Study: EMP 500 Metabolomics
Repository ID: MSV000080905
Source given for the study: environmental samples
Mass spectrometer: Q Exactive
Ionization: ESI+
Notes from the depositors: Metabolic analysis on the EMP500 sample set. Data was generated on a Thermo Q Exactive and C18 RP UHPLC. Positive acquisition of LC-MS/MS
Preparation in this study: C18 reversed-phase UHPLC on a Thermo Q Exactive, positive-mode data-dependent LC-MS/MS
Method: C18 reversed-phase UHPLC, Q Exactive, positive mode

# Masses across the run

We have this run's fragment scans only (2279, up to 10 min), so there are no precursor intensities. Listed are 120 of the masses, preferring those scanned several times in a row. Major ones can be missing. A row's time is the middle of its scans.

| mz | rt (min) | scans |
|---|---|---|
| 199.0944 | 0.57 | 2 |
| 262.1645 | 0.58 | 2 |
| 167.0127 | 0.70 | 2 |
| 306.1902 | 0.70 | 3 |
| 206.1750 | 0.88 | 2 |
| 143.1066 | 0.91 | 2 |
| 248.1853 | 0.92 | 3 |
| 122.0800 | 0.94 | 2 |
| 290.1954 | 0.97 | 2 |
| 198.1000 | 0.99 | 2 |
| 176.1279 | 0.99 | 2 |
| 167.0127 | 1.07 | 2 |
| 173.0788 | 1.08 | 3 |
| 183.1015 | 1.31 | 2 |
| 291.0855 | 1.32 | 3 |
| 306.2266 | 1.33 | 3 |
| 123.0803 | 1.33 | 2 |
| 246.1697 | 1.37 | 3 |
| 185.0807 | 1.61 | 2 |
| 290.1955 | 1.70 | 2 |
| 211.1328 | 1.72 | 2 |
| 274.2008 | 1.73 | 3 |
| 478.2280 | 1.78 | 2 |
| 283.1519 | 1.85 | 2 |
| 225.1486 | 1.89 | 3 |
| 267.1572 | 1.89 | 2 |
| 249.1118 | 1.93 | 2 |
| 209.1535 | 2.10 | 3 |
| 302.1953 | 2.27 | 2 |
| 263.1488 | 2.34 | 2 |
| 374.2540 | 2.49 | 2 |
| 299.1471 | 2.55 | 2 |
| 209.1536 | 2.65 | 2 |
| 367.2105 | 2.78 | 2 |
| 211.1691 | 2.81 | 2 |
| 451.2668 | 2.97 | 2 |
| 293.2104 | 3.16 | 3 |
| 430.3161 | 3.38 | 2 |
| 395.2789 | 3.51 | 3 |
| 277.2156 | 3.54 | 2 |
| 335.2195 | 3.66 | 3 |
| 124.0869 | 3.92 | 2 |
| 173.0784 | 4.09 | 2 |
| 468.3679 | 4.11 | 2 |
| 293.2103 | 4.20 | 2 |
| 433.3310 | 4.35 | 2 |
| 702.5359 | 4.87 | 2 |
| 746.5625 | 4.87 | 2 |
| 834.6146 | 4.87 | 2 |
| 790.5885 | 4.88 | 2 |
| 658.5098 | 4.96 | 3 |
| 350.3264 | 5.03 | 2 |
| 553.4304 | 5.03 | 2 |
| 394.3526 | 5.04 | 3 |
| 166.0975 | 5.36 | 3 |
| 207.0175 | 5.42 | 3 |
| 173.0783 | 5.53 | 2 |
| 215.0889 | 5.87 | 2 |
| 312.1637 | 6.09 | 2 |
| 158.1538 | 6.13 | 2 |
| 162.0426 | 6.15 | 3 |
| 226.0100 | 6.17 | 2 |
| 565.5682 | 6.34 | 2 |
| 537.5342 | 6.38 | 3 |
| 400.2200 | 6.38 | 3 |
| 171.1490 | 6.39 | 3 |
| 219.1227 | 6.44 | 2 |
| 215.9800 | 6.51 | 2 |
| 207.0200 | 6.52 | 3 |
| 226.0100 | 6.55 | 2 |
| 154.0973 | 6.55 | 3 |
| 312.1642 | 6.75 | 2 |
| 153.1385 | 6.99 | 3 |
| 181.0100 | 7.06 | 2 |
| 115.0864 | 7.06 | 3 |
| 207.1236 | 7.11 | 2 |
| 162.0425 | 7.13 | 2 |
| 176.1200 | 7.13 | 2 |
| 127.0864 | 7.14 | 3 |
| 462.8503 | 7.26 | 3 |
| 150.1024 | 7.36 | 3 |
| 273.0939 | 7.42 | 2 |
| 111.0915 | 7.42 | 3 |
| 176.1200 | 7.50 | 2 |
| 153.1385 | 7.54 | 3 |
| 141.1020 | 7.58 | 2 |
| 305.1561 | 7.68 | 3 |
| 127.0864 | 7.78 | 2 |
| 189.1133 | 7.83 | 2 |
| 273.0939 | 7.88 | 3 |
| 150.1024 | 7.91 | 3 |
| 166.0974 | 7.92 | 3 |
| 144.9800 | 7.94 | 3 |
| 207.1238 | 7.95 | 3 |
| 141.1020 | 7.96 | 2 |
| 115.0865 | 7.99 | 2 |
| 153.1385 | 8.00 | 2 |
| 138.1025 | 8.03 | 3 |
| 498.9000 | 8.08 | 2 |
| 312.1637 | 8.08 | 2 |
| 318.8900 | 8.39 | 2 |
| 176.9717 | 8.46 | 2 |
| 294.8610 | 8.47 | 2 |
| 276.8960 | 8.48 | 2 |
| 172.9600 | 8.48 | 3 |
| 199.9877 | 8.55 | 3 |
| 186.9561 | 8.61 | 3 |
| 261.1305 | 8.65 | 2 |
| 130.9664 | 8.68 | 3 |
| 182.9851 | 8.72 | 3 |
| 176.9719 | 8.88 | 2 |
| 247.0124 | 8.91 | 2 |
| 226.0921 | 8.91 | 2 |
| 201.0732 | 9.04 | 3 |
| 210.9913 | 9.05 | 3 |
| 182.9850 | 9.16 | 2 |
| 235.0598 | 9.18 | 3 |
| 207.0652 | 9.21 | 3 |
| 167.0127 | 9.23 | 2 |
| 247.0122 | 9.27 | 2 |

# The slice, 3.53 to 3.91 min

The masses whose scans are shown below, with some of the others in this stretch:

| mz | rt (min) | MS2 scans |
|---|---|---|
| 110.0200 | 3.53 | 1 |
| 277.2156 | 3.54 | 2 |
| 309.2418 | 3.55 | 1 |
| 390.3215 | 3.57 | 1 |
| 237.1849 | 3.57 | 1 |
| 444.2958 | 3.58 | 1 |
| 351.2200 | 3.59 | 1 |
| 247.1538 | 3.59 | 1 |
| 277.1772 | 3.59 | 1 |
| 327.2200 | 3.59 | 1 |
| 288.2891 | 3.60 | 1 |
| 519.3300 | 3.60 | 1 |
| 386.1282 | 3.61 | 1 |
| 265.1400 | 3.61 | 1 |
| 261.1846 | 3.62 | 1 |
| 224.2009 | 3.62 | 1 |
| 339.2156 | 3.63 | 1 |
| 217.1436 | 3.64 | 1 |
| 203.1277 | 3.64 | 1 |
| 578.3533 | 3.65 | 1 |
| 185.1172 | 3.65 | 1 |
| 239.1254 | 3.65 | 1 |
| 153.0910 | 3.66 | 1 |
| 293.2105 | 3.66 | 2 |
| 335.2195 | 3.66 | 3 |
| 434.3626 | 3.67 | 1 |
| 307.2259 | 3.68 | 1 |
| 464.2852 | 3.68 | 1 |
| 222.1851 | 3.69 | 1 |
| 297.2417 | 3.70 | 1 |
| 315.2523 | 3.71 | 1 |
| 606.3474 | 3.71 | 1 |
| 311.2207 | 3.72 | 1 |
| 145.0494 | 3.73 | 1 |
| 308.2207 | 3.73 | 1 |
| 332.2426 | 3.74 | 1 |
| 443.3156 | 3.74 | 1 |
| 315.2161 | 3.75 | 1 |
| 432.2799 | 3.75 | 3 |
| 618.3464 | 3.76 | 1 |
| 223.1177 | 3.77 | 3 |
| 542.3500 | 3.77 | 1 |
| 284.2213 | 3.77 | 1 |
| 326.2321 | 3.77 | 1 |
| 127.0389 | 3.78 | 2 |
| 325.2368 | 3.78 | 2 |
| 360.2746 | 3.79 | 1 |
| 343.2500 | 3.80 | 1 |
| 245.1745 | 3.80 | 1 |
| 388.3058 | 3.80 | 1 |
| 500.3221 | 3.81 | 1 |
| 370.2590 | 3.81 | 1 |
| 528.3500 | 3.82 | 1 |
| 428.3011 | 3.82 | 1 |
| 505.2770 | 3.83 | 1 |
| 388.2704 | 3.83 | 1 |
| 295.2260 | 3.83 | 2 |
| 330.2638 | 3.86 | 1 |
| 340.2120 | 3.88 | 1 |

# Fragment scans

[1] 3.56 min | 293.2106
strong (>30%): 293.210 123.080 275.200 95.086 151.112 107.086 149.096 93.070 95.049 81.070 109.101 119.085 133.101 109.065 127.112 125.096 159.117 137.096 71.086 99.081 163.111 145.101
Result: The ion is best explained as C18H29O3+.
Assigned peaks:
71.086 C5H11+
81.070 C6H9+
93.070 C7H9+
95.049 C6H7O+ (loss of C12H22O2)
95.086 C7H11+ (loss of C11H18O3)
99.081 C6H11O+ (loss of C12H18O2)
107.086 C8H11+ (loss of C10H18O3)
109.065 C7H9O+ (loss of C11H20O2)
109.101 C8H13+ (loss of C10H16O3)
119.085 C9H11+ (loss of C9H18O3)
123.080 C8H11O+ (loss of C10H18O2)
125.096 C8H13O+ (loss of C10H16O2)
127.112 C8H15O+ (loss of C10H14O2)
133.101 C10H13+ (loss of C8H16O3)
137.096 C9H13O+ (loss of C9H16O2)
145.101 C11H13+ (loss of C7H16O3)
149.096 C10H13O+ (loss of C8H16O2)
151.112 C10H15O+ (loss of C8H14O2)
159.117 C12H15+ (loss of C6H14O3)
163.111 C11H15O+ (loss of C7H14O2)
275.200 C18H27O2+ (loss of H2O)
293.210 C18H29O3+ precursor

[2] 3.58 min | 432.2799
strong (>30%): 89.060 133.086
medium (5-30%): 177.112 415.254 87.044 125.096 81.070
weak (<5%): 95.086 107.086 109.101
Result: Likely Nonaethylene glycol, OCCOCCOCCOCCOCCOCCOCCOCCOCCO (C18H38O10, [M+NH4]+). Estimated probability 0.84. Likely class: Organooxygen compounds.
Assigned peaks:
81.070 C6H9+
87.044 C4H7O2+
89.060 C4H9O2+ from *CCOCCO
95.086 C7H11+
107.086 C8H11+
109.101 C8H13+
125.096 C8H13O+
133.086 C6H13O3+ from *CCOCCOCCO
177.112 C8H17O4+ from *CCOCCOCCOCCO
415.254 C18H39O10+ (loss of NH3)
Chance of each structure for C18H38O10 [M+NH4]+:
Nonaethylene glycol, OCCOCCOCCOCCOCCOCCOCCOCCOCCO (84%)
not listed (16%)

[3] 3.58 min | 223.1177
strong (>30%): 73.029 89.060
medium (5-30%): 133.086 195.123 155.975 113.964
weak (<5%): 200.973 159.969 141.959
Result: [M+H]+ of C9H18O6; a weak lead is 2-[2-[2-(2-hydroxyethoxy)ethoxy]ethoxy]ethyl formate, O=COCCOCCOCCOCCO or something close to it. Estimated probability 0.52. Likely class: Carboxylic acids and derivatives.
Assigned peaks:
73.029 C3H5O2+ (loss of C6H14O4)
89.060 C4H9O2+ (loss of C5H10O4)
133.086 C6H13O3+ (loss of C3H6O3)
195.123 C8H19O5+ (loss of CO)
Chance of each structure for C9H18O6 [M+H]+:
2-[2-[2-(2-hydroxyethoxy)ethoxy]ethoxy]ethyl formate, O=COCCOCCOCCOCCO (43%)
not listed (57%)

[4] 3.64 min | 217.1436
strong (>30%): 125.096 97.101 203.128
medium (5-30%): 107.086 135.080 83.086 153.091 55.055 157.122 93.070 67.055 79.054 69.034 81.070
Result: Likely Dimethyl azelate, COC(=O)CCCCCCCC(=O)OC (C11H20O4, [M+H]+). Estimated probability 0.71. Likely class: Fatty Acyls.
Assigned peaks:
55.055 C4H7+ (loss of C7H14O4)
67.055 C5H7+ (loss of C6H14O4)
69.034 C4H5O+ (loss of C7H16O3)
79.054 C6H7+
81.070 C6H9+ (loss of C5H12O4)
83.086 C6H11+ (loss of C5H10O4)
93.070 C7H9+
97.101 C7H13+ (loss of C4H8O4)
107.086 C8H11+
125.096 C8H13O+ (loss of C3H8O3)
135.080 C9H11O+
153.091 C9H13O2+
157.122 C9H17O2+ from *CCCCCCCC(=O)OC
203.128 C10H19O4+ (loss of CH2)
Chance of each structure for C11H20O4 [M+H]+:
Dimethyl azelate, COC(=O)CCCCCCCC(=O)OC (71%)
10-Methoxy-10-oxodecanoic acid, COC(=O)CCCCCCCCC(=O)O (4%)
not listed (25%)

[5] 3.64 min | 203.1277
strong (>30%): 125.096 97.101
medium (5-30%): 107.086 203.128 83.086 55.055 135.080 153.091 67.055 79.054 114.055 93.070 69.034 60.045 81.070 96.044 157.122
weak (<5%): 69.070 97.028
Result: Composition C10H19O4+; not identified further. May be an in-source fragment. Estimated probability 1.00.
Assigned peaks:
55.055 C4H7+ (loss of C6H12O4)
67.055 C5H7+ (loss of C5H12O4)
69.034 C4H5O+ (loss of C6H14O3)
69.070 C5H9+ (loss of C5H10O4)
79.054 C6H7+
81.070 C6H9+ (loss of C4H10O4)
83.086 C6H11+ (loss of C4H8O4)
93.070 C7H9+
97.028 C5H5O2+
97.101 C7H13+ (loss of C3H6O4)
107.086 C8H11+
125.096 C8H13O+ (loss of C2H6O3)
135.080 C9H11O+
153.091 C9H13O2+
157.122 C9H17O2+ (loss of CH2O2)
203.128 C10H19O4+ precursor

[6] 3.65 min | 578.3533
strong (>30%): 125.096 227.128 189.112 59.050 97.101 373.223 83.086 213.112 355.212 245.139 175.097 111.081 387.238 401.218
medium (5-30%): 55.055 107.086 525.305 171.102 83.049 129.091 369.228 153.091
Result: Tentative composition C28H52NO11+.
Assigned peaks:
55.055 C4H7+
59.050 C3H7O+
83.049 C5H7O+
83.086 C6H11+
97.101 C7H13+
107.086 C8H11+
111.081 C7H11O+
125.096 C8H13O+
129.091 C7H13O2+
153.091 C9H13O2+
171.102 C9H15O3+
175.097 C8H15O4+
189.112 C9H17O4+
213.112 C11H17O4+
227.128 C12H19O4+
245.139 C12H21O5+
355.212 C19H31O6+
369.228 C20H33O6+
373.223 C19H33O7+
387.238 C20H35O7+ (loss of C8H17NO4)
401.218 C20H33O8+ (loss of C8H19NO3)
525.305 C28H45O9+ (loss of 2 H2O + NH3)

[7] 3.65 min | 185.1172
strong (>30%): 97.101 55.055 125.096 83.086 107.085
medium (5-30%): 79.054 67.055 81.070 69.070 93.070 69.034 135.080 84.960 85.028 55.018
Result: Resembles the [M+H-H2O]+ spectrum of Azelaic acid (O=C(O)CCCCCCCC(=O)O, m/z 171.1016); the precursor differs by +CH2. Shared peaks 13, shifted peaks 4. Ion formula C10H17O3+. Suggests one more CH2 (methylated form or homolog). Treat the relationship as a lead only.
Assigned peaks:
55.018 C3H3O+ (loss of C7H14O2)
55.055 C4H7+ (loss of C6H10O3)
67.055 C5H7+ (loss of C5H10O3)
69.034 C4H5O+ (loss of C6H12O2)
69.070 C5H9+ (loss of C5H8O3)
79.054 C6H7+ (loss of C4H10O3)
81.070 C6H9+ (loss of C4H8O3)
83.086 C6H11+ (loss of C4H6O3)
93.070 C7H9+ (loss of C3H8O3)
97.101 C7H13+ (loss of C3H4O3)
107.085 C8H11+ (loss of C2H6O3)
125.096 C8H13O+ (loss of C2H4O2)
135.080 C9H11O+

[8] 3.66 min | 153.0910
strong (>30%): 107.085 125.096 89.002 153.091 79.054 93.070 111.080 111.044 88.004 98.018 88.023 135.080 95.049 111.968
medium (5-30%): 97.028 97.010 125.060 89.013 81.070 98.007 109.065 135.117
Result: Composition C9H13O2+; not identified further. May be an in-source fragment. Estimated probability 1.00.
Assigned peaks:
79.054 C6H7+ (loss of C3H6O2)
81.070 C6H9+ (loss of C3H4O2)
93.070 C7H9+ (loss of C2H4O2)
95.049 C6H7O+ (loss of C3H6O)
97.028 C5H5O2+ (loss of C4H8)
107.085 C8H11+ (loss of CH2O2)
109.065 C7H9O+ (loss of C2H4O)
111.044 C6H7O2+ (loss of C3H6)
111.080 C7H11O+ (loss of C2H2O)
125.060 C7H9O2+ (loss of C2H4)
125.096 C8H13O+ (loss of CO)
135.080 C9H11O+ (loss of H2O)
153.091 C9H13O2+ precursor

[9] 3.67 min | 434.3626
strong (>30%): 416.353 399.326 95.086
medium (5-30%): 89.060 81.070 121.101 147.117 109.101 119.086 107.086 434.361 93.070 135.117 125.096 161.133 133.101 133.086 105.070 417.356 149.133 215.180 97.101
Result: Composition C27H48NO3+; not identified further. Estimated probability 1.00. Likely class: Steroids and steroid derivatives.
Assigned peaks:
81.070 C6H9+
93.070 C7H9+
95.086 C7H11+
97.101 C7H13+
105.070 C8H9+
107.086 C8H11+
109.101 C8H13+
119.086 C9H11+
121.101 C9H13+
125.096 C8H13O+
133.101 C10H13+
135.117 C10H15+
147.117 C11H15+
149.133 C11H17+
161.133 C12H17+
215.180 C16H23+
399.326 C27H43O2+ (loss of H2O + NH3)
416.353 C27H46NO2+ (loss of H2O)
434.361 C27H48NO3+ precursor

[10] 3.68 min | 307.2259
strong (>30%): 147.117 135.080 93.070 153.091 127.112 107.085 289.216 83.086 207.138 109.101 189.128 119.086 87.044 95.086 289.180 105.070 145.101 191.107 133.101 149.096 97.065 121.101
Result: Composition C19H31O3+; not identified further. Estimated probability 1.00.
Assigned peaks:
83.086 C6H11+
87.044 C4H7O2+
93.070 C7H9+
95.086 C7H11+
97.065 C6H9O+
105.070 C8H9+
107.085 C8H11+
109.101 C8H13+ (loss of C11H18O3)
119.086 C9H11+ (loss of C10H20O3)
121.101 C9H13+ (loss of C10H18O3)
127.112 C8H15O+ (loss of C11H16O2)
133.101 C10H13+ (loss of C9H18O3)
135.080 C9H11O+ (loss of C10H20O2)
145.101 C11H13+ (loss of C8H18O3)
147.117 C11H15+ (loss of C8H16O3)
149.096 C10H13O+ (loss of C9H18O2)
153.091 C9H13O2+ (loss of C10H18O)
189.128 C13H17O+ (loss of C6H14O2)
191.107 C12H15O2+ (loss of C7H16O)
207.138 C13H19O2+ (loss of C6H12O)
289.216 C19H29O2+ (loss of H2O)

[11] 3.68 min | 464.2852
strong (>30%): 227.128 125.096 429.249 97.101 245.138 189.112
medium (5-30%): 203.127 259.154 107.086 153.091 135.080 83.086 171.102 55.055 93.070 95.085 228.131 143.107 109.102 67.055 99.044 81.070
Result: Ion C22H42NO9+, likely [M+NH4]+ of C22H38O9; structure open. Estimated probability 0.98.
Assigned peaks:
55.055 C4H7+
67.055 C5H7+
81.070 C6H9+
83.086 C6H11+
93.070 C7H9+
95.085 C7H11+
97.101 C7H13+
99.044 C5H7O2+
107.086 C8H11+
109.102 C8H13+
125.096 C8H13O+
135.080 C9H11O+
143.107 C8H15O2+
153.091 C9H13O2+
171.102 C9H15O3+
189.112 C9H17O4+
203.127 C10H19O4+
227.128 C12H19O4+
245.138 C12H21O5+
259.154 C13H23O5+
429.249 C22H37O8+ (loss of H2O + NH3)
Chance of each structure for C22H38O9 [M+NH4]+:
COC(=O)CCCCCCCC(=O)OCC(O)COC(=O)CCCCCCCC(=O)O (in silico) (5%)
COC(=O)CCCCCCCC(=O)OC(CO)COC(=O)CCCCCCCC(=O)O (in silico) (4%)
COC(=O)CCCCCCCC(=O)OCC(CO)OC(=O)CCCCCCCC(=O)O (in silico) (4%)
not listed (87%)

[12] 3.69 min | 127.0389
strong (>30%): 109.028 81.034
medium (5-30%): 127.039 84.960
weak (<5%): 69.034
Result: Composition C6H7O3+; not identified further. Estimated probability 1.00.
Assigned peaks:
69.034 C4H5O+ (loss of C2H2O2)
81.034 C5H5O+ (loss of CH2O2)
109.028 C6H5O2+ (loss of H2O)
127.039 C6H7O3+ precursor

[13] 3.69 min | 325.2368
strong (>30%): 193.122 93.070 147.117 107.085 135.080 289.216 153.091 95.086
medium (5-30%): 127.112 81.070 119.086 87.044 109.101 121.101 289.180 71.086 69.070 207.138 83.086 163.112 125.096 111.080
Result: Ion C19H33O4+, likely [M+H]+ of C19H32O4; structure open. Estimated probability 0.86.
Assigned peaks:
69.070 C5H9+
71.086 C5H11+
81.070 C6H9+
83.086 C6H11+
87.044 C4H7O2+
93.070 C7H9+
95.086 C7H11+
107.085 C8H11+
109.101 C8H13+
111.080 C7H11O+
119.086 C9H11+
121.101 C9H13+
125.096 C8H13O+
127.112 C8H15O+ (loss of C11H18O3)
135.080 C9H11O+ (loss of C10H22O3)
147.117 C11H15+ (loss of C8H18O4)
153.091 C9H13O2+ (loss of C10H20O2)
163.112 C11H15O+ (loss of C8H18O3)
193.122 C12H17O2+ (loss of C7H16O2)
207.138 C13H19O2+ (loss of C6H14O2)
289.216 C19H29O2+ (loss of 2 H2O)

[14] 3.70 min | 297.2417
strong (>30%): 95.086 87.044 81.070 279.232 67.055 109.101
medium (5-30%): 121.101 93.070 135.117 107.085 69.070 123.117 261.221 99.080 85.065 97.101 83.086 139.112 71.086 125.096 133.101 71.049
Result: Ion C18H33O3+, likely [M+H]+ of C18H32O3; structure open. Estimated probability 0.83.
Assigned peaks:
67.055 C5H7+
69.070 C5H9+
71.049 C4H7O+
71.086 C5H11+
81.070 C6H9+
83.086 C6H11+
85.065 C5H9O+
87.044 C4H7O2+
93.070 C7H9+
95.086 C7H11+
97.101 C7H13+
99.080 C6H11O+ (loss of C12H22O2)
107.085 C8H11+ (loss of C10H22O3)
109.101 C8H13+ (loss of C10H20O3)
121.101 C9H13+ (loss of C9H20O3)
123.117 C9H15+ (loss of C9H18O3)
125.096 C8H13O+ (loss of C10H20O2)
133.101 C10H13+
135.117 C10H15+ (loss of C8H18O3)
139.112 C9H15O+ (loss of C9H18O2)
261.221 C18H29O+ (loss of 2 H2O)
279.232 C18H31O2+ (loss of H2O)

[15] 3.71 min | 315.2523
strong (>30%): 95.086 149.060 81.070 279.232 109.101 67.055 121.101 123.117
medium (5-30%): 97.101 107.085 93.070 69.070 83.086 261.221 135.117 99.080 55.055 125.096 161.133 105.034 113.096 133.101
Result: A weak lead: FA 18:1;O2, C18H34O4, [M+H]+. Estimated probability 0.52.
Assigned peaks:
55.055 C4H7+
67.055 C5H7+
69.070 C5H9+
81.070 C6H9+
83.086 C6H11+
93.070 C7H9+
95.086 C7H11+
97.101 C7H13+
99.080 C6H11O+
105.034 C7H5O+
107.085 C8H11+
109.101 C8H13+
113.096 C7H13O+
121.101 C9H13+
123.117 C9H15+ (loss of C9H20O4)
125.096 C8H13O+ (loss of C10H22O3)
133.101 C10H13+
135.117 C10H15+
161.133 C12H17+
261.221 C18H29O+ (loss of 3 H2O)
279.232 C18H31O2+ (loss of 2 H2O)

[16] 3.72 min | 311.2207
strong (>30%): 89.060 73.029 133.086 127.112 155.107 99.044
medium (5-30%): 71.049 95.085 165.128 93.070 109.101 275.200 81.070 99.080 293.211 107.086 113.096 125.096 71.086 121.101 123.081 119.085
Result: Tentative composition C18H31O4+. Estimated probability 0.81.
Assigned peaks:
71.049 C4H7O+
71.086 C5H11+
73.029 C3H5O2+
81.070 C6H9+
93.070 C7H9+
95.085 C7H11+
99.044 C5H7O2+
99.080 C6H11O+
107.086 C8H11+
109.101 C8H13+
113.096 C7H13O+ (loss of C11H18O3)
119.085 C9H11+ (loss of C9H20O4)
121.101 C9H13+ (loss of C9H18O4)
123.081 C8H11O+ (loss of C10H20O3)
125.096 C8H13O+ (loss of C10H18O3)
127.112 C8H15O+ (loss of C10H16O3)
155.107 C9H15O2+ (loss of C9H16O2)
165.128 C11H17O+ (loss of C7H14O3)
275.200 C18H27O2+ (loss of 2 H2O)
293.211 C18H29O3+ (loss of H2O)

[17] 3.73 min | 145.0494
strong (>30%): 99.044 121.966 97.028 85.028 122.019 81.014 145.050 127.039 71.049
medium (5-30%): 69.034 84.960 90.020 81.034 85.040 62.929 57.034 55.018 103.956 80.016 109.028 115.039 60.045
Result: Composition C6H9O4+; not identified further. Estimated probability 1.00.
Assigned peaks:
55.018 C3H3O+ (loss of C3H6O3)
57.034 C3H5O+ (loss of C3H4O3)
69.034 C4H5O+ (loss of C2H4O3)
71.049 C4H7O+ (loss of C2H2O3)
81.034 C5H5O+ (loss of CH2O2 + H2O)
85.028 C4H5O2+ (loss of C2H4O2)
97.028 C5H5O2+ (loss of CH4O2)
99.044 C5H7O2+ (loss of CH2O2)
109.028 C6H5O2+ (loss of 2 H2O)
115.039 C5H7O3+ (loss of CH2O)
127.039 C6H7O3+ (loss of H2O)
145.050 C6H9O4+ precursor

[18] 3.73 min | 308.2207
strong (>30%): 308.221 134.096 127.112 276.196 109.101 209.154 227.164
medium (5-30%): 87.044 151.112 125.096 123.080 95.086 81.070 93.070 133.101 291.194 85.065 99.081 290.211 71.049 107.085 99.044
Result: Composition C18H30NO3+; not identified further. Estimated probability 0.99.
Assigned peaks:
71.049 C4H7O+
81.070 C6H9+
85.065 C5H9O+
87.044 C4H7O2+
93.070 C7H9+
95.086 C7H11+
99.044 C5H7O2+
99.081 C6H11O+
107.085 C8H11+
109.101 C8H13+ (loss of C10H17NO3)
123.080 C8H11O+ (loss of C10H19NO2)
125.096 C8H13O+ (loss of C10H17NO2)
127.112 C8H15O+ (loss of C10H15NO2)
133.101 C10H13+ (loss of C8H17NO3)
134.096 C9H12N+ (loss of C9H18O3)
151.112 C10H15O+ (loss of C8H15NO2)
209.154 C13H21O2+ (loss of C5H9NO)
227.164 C13H23O3+ (loss of C5H7N)
276.196 C17H26NO2+ (loss of CH4O)
290.211 C18H28NO2+ (loss of H2O)
291.194 C18H27O3+ (loss of NH3)
308.221 C18H30NO3+ precursor

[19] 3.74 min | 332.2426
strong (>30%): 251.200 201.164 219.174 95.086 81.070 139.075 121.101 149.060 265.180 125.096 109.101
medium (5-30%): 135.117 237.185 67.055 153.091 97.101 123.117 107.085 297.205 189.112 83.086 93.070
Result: Ion C17H34NO5+, likely [M+NH4]+ of C17H30O5; structure open. Estimated probability 0.97.
Assigned peaks:
67.055 C5H7+
81.070 C6H9+
83.086 C6H11+
93.070 C7H9+
95.086 C7H11+
97.101 C7H13+
107.085 C8H11+
109.101 C8H13+
121.101 C9H13+
123.117 C9H15+
125.096 C8H13O+
135.117 C10H15+
139.075 C8H11O2+
149.060 C9H9O2+
153.091 C9H13O2+
189.112 C9H17O4+ (loss of C8H17NO)
201.164 C15H21+
219.174 C15H23O+
237.185 C15H25O2+
251.200 C16H27O2+
265.180 C16H25O3+
297.205 C17H29O4+ (loss of H2O + NH3)

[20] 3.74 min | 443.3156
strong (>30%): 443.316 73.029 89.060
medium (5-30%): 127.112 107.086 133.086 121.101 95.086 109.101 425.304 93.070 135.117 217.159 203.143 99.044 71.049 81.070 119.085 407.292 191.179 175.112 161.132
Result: Composition C28H43O4+; not identified further. Estimated probability 1.00.
Assigned peaks:
71.049 C4H7O+
73.029 C3H5O2+
81.070 C6H9+
93.070 C7H9+
95.086 C7H11+
99.044 C5H7O2+
107.086 C8H11+
109.101 C8H13+
119.085 C9H11+
121.101 C9H13+
127.112 C8H15O+
135.117 C10H15+
161.132 C12H17+
175.112 C12H15O+
191.179 C14H23+
203.143 C14H19O+
217.159 C15H21O+
407.292 C28H39O2+ (loss of 2 H2O)
425.304 C28H41O3+ (loss of H2O)
443.316 C28H43O4+ precursor

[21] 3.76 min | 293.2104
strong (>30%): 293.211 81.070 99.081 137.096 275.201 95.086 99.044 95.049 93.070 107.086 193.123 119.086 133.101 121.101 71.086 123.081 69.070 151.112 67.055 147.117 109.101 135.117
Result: Composition C18H29O3+; not identified further. Estimated probability 1.00. Likely class: Fatty Acyls.
Assigned peaks:
67.055 C5H7+
69.070 C5H9+
71.086 C5H11+
81.070 C6H9+
93.070 C7H9+
95.049 C6H7O+ (loss of C12H22O2)
95.086 C7H11+ (loss of C11H18O3)
99.044 C5H7O2+ (loss of C13H22O)
99.081 C6H11O+ (loss of C12H18O2)
107.086 C8H11+ (loss of C10H18O3)
109.101 C8H13+ (loss of C10H16O3)
119.086 C9H11+ (loss of C9H18O3)
121.101 C9H13+ (loss of C9H16O3)
123.081 C8H11O+ (loss of C10H18O2)
133.101 C10H13+ (loss of C8H16O3)
135.117 C10H15+ (loss of C8H14O3)
137.096 C9H13O+ (loss of C9H16O2)
147.117 C11H15+ (loss of C7H14O3)
151.112 C10H15O+ (loss of C8H14O2)
193.123 C12H17O2+ (loss of C6H12O)
275.201 C18H27O2+ (loss of H2O)
293.211 C18H29O3+ precursor

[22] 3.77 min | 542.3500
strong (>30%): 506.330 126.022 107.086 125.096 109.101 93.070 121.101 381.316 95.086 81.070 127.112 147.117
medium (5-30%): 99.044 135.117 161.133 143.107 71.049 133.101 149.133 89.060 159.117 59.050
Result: Composition C29H52NO6S+; not identified further. Estimated probability 1.00. Likely class: Steroids and steroid derivatives.
Assigned peaks:
59.050 C3H7O+
71.049 C4H7O+
81.070 C6H9+
93.070 C7H9+
95.086 C7H11+
99.044 C5H7O2+
107.086 C8H11+
109.101 C8H13+
121.101 C9H13+
125.096 C8H13O+
126.022 C2H8NO3S+
127.112 C8H15O+
133.101 C10H13+
135.117 C10H15+
143.107 C8H15O2+
147.117 C11H15+
149.133 C11H17+
159.117 C12H15+
161.133 C12H17+
381.316 C27H41O+
506.330 C29H48NO4S+ (loss of 2 H2O)
Chance of each structure for C29H51NO6S [M+H]+:
3alpha,7alpha-dihydroxy-5beta-cholestan-26-oyl taurine, CC(CCCC(C)C1CCC2C3C(O)CC4CC(O)CCC4(C)C3CCC12C)C(=O)NCCS(=O)(=O)O (19%)
CC(CCCCCC(=O)NCCS(=O)(=O)O)C1CCC2C3CCC4CC(O)CCC4(C)C3CC(O)C12C (in silico) (4%)
not listed (77%)

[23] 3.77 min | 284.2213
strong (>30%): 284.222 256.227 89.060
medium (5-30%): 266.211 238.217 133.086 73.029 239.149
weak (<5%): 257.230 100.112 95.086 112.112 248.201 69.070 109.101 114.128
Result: Composition C16H30NO3+; not identified further. Estimated probability 0.97.
Assigned peaks:
69.070 C5H9+
73.029 C3H5O2+
95.086 C7H11+ (loss of C9H19NO3)
100.112 C6H14N+ (loss of C10H16O3)
109.101 C8H13+ (loss of C8H17NO3)
112.112 C7H14N+ (loss of C9H16O3)
114.128 C7H16N+ (loss of C9H14O3)
238.217 C15H28NO+ (loss of CH2O2)
248.201 C16H26NO+ (loss of 2 H2O)
256.227 C15H30NO2+ (loss of CO)
266.211 C16H28NO2+ (loss of H2O)
284.222 C16H30NO3+ precursor

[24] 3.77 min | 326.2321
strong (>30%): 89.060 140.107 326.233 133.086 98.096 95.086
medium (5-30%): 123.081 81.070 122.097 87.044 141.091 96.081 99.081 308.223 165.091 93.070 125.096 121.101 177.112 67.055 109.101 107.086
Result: Composition C18H32NO4+; not identified further. Estimated probability 0.99.
Assigned peaks:
67.055 C5H7+
81.070 C6H9+
87.044 C4H7O2+
93.070 C7H9+
95.086 C7H11+
96.081 C6H10N+
98.096 C6H12N+
99.081 C6H11O+
107.086 C8H11+
109.101 C8H13+
121.101 C9H13+
122.097 C8H12N+
123.081 C8H11O+
125.096 C8H13O+
140.107 C8H14NO+ (loss of C10H18O3)
141.091 C8H13O2+ (loss of C10H19NO2)
165.091 C10H13O2+ (loss of C8H19NO2)
308.223 C18H30NO3+ (loss of H2O)
326.233 C18H32NO4+ precursor

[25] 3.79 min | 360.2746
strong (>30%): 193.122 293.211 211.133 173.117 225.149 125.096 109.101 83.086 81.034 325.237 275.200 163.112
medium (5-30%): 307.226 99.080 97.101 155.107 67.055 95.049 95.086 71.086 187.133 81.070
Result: Ion C19H38NO5+, likely [M+NH4]+ of C19H34O5; structure open. Estimated probability 0.99. Likely class: Fatty Acyls.
Assigned peaks:
67.055 C5H7+
71.086 C5H11+
81.034 C5H5O+
81.070 C6H9+
83.086 C6H11+
95.049 C6H7O+
95.086 C7H11+
97.101 C7H13+
99.080 C6H11O+
109.101 C8H13+
125.096 C8H13O+
155.107 C9H15O2+
163.112 C11H15O+
173.117 C9H17O3+ (loss of C10H21NO2)
187.133 C10H19O3+ (loss of C9H19NO2)
193.122 C12H17O2+
275.200 C18H27O2+
293.211 C18H29O3+
307.226 C19H31O3+ (loss of 2 H2O + NH3)
325.237 C19H33O4+ (loss of H2O + NH3)

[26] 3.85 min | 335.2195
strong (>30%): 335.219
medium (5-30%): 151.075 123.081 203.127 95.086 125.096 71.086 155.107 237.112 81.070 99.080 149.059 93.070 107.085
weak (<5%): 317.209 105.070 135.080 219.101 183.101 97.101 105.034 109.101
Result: Ion C18H32NaO4+, likely [M+Na]+ of C18H32O4; structure open. Estimated probability 0.96.
Assigned peaks:
71.086 C5H11+
81.070 C6H9+
93.070 C7H9+
95.086 C7H11+
97.101 C7H13+
99.080 C6H11O+
105.034 C7H5O+
105.070 C8H9+
107.085 C8H11+
109.101 C8H13+
123.081 C8H11O+
125.096 C8H13O+
135.080 C9H11O+
149.059 C9H9O2+
151.075 C9H11O2+
155.107 C9H15O2+ (loss of C9H17NaO2)
183.101 C10H15O3+ (loss of C8H17NaO)
203.127 C10H19O4+ (loss of C8H13Na)
317.209 C18H30NaO3+ (loss of H2O)
335.219 C18H32NaO4+ precursor

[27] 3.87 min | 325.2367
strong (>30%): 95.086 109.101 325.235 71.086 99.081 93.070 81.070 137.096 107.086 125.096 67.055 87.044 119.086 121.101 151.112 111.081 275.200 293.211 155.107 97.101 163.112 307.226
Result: Appears at about the same time as scan 25, and together they fit one molecule, C19H34O5, as [M+NH4]+ there and [M+H-H2O]+ here. So this ion is probably C19H33O4+.
Assigned peaks:
67.055 C5H7+
71.086 C5H11+
81.070 C6H9+
87.044 C4H7O2+
93.070 C7H9+
95.086 C7H11+
97.101 C7H13+
99.081 C6H11O+
107.086 C8H11+
109.101 C8H13+
111.081 C7H11O+
119.086 C9H11+
121.101 C9H13+
125.096 C8H13O+
137.096 C9H13O+ (loss of C10H20O3)
151.112 C10H15O+ (loss of C9H18O3)
155.107 C9H15O2+ (loss of C10H18O2)
163.112 C11H15O+ (loss of C8H18O3)
307.226 C19H31O3+ (loss of H2O)
325.235 C19H33O4+ precursor

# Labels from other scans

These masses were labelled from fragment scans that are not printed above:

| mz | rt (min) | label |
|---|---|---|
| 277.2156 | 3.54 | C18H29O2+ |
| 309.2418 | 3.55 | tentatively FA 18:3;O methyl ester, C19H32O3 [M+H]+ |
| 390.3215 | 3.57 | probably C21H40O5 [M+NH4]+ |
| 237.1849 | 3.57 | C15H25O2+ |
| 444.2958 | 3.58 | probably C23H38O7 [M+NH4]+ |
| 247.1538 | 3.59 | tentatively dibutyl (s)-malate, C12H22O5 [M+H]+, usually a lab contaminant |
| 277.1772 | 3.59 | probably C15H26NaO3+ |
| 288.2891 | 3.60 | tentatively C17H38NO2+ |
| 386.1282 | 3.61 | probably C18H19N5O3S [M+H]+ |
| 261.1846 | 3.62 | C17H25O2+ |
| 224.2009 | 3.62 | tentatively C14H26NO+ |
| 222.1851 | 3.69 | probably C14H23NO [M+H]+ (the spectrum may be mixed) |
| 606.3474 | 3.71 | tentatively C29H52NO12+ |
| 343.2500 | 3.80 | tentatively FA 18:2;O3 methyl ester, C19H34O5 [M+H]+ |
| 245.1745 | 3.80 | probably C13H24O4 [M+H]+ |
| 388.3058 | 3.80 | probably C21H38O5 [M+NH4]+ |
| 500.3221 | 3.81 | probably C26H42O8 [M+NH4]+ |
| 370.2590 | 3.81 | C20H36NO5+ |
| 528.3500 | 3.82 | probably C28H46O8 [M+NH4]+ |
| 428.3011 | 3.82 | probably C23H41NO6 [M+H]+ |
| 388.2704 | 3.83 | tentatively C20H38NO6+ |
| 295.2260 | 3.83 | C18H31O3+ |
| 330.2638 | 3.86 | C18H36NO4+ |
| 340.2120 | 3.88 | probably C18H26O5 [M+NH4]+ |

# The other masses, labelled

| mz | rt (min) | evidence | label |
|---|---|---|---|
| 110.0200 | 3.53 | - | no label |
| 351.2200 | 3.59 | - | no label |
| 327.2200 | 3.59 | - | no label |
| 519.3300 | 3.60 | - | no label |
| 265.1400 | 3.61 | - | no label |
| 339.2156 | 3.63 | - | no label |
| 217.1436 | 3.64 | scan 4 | likely Dimethyl azelate, C11H20O4 [M+H]+ |
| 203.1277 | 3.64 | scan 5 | C10H19O4+ |
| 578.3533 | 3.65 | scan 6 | tentatively C28H52NO11+ |
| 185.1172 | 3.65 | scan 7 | C10H17O3+ |
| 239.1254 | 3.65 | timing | probably [M+Na]+ of the molecule that gives 217.1436 (likely Dimethyl azelate) |
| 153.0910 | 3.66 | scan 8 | C9H13O2+ |
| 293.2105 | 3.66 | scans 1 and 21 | C18H29O3+ |
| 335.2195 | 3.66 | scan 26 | probably C18H32O4 [M+Na]+ |
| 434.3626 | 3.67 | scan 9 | C27H48NO3+ |
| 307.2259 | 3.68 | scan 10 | C19H31O3+ |
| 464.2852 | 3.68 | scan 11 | probably C22H38O9 [M+NH4]+ |
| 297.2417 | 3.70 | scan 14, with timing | probably [M+H-H2O]+ of the molecule that gives 315.2523 (tentatively FA 18:1;O2) |
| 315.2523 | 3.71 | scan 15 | tentatively FA 18:1;O2, C18H34O4 [M+H]+ |
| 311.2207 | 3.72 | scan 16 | tentatively C18H31O4+ |
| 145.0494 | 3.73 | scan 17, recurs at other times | C6H9O4+ (perhaps background, or a peak's tail) |
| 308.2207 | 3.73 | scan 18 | C18H30NO3+ |
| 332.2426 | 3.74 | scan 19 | probably C17H30O5 [M+NH4]+ |
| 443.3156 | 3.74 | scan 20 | C28H43O4+ |
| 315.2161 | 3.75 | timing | probably [M+H]+ of the molecule that gives 332.2426 (C17H30O5) |
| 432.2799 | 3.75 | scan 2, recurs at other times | likely Nonaethylene glycol, C18H38O10 [M+NH4]+, usually a lab contaminant (perhaps background, or a peak's tail) |
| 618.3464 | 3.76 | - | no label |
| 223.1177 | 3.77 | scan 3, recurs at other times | tentatively 2-[2-[2-(2-hydroxyethoxy)ethoxy]ethoxy]ethyl formate or an isomer, C9H18O6 [M+H]+, usually a lab contaminant (perhaps background, or a peak's tail) |
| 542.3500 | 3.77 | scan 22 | C29H52NO6S+ |
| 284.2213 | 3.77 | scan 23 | C16H30NO3+ |
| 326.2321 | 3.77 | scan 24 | C18H32NO4+ |
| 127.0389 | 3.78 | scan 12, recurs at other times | C6H7O3+ (perhaps background, or a peak's tail) |
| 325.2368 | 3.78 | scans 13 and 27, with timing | probably [M+H-H2O]+ of the molecule that gives 360.2746 (C19H34O5) |
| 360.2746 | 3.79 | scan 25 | probably C19H34O5 [M+NH4]+ |
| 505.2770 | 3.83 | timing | probably [M+Na]+ of the molecule that gives 500.3221 (C26H42O8) |

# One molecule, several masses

- At 3.64 min, 2 masses probably come from one molecule, likely Dimethyl azelate (C11H20O4): 217.1436 [M+H]+ and 239.1254 [M+Na]+.
- At 3.71 min, 2 masses probably come from one molecule, tentatively FA 18:1;O2 (C18H34O4): 315.2523 [M+H]+ and 297.2417 [M+H-H2O]+.
- At 3.74 min, 2 masses probably come from one molecule, C17H30O5: 332.2426 [M+NH4]+ and 315.2161 [M+H]+.
- At 3.79 min, 2 masses probably come from one molecule, C19H34O5: 360.2746 [M+NH4]+ and 325.2368 [M+H-H2O]+.
- At 3.81 min, 2 masses probably come from one molecule, C26H42O8: 500.3221 [M+NH4]+ and 505.2770 [M+Na]+.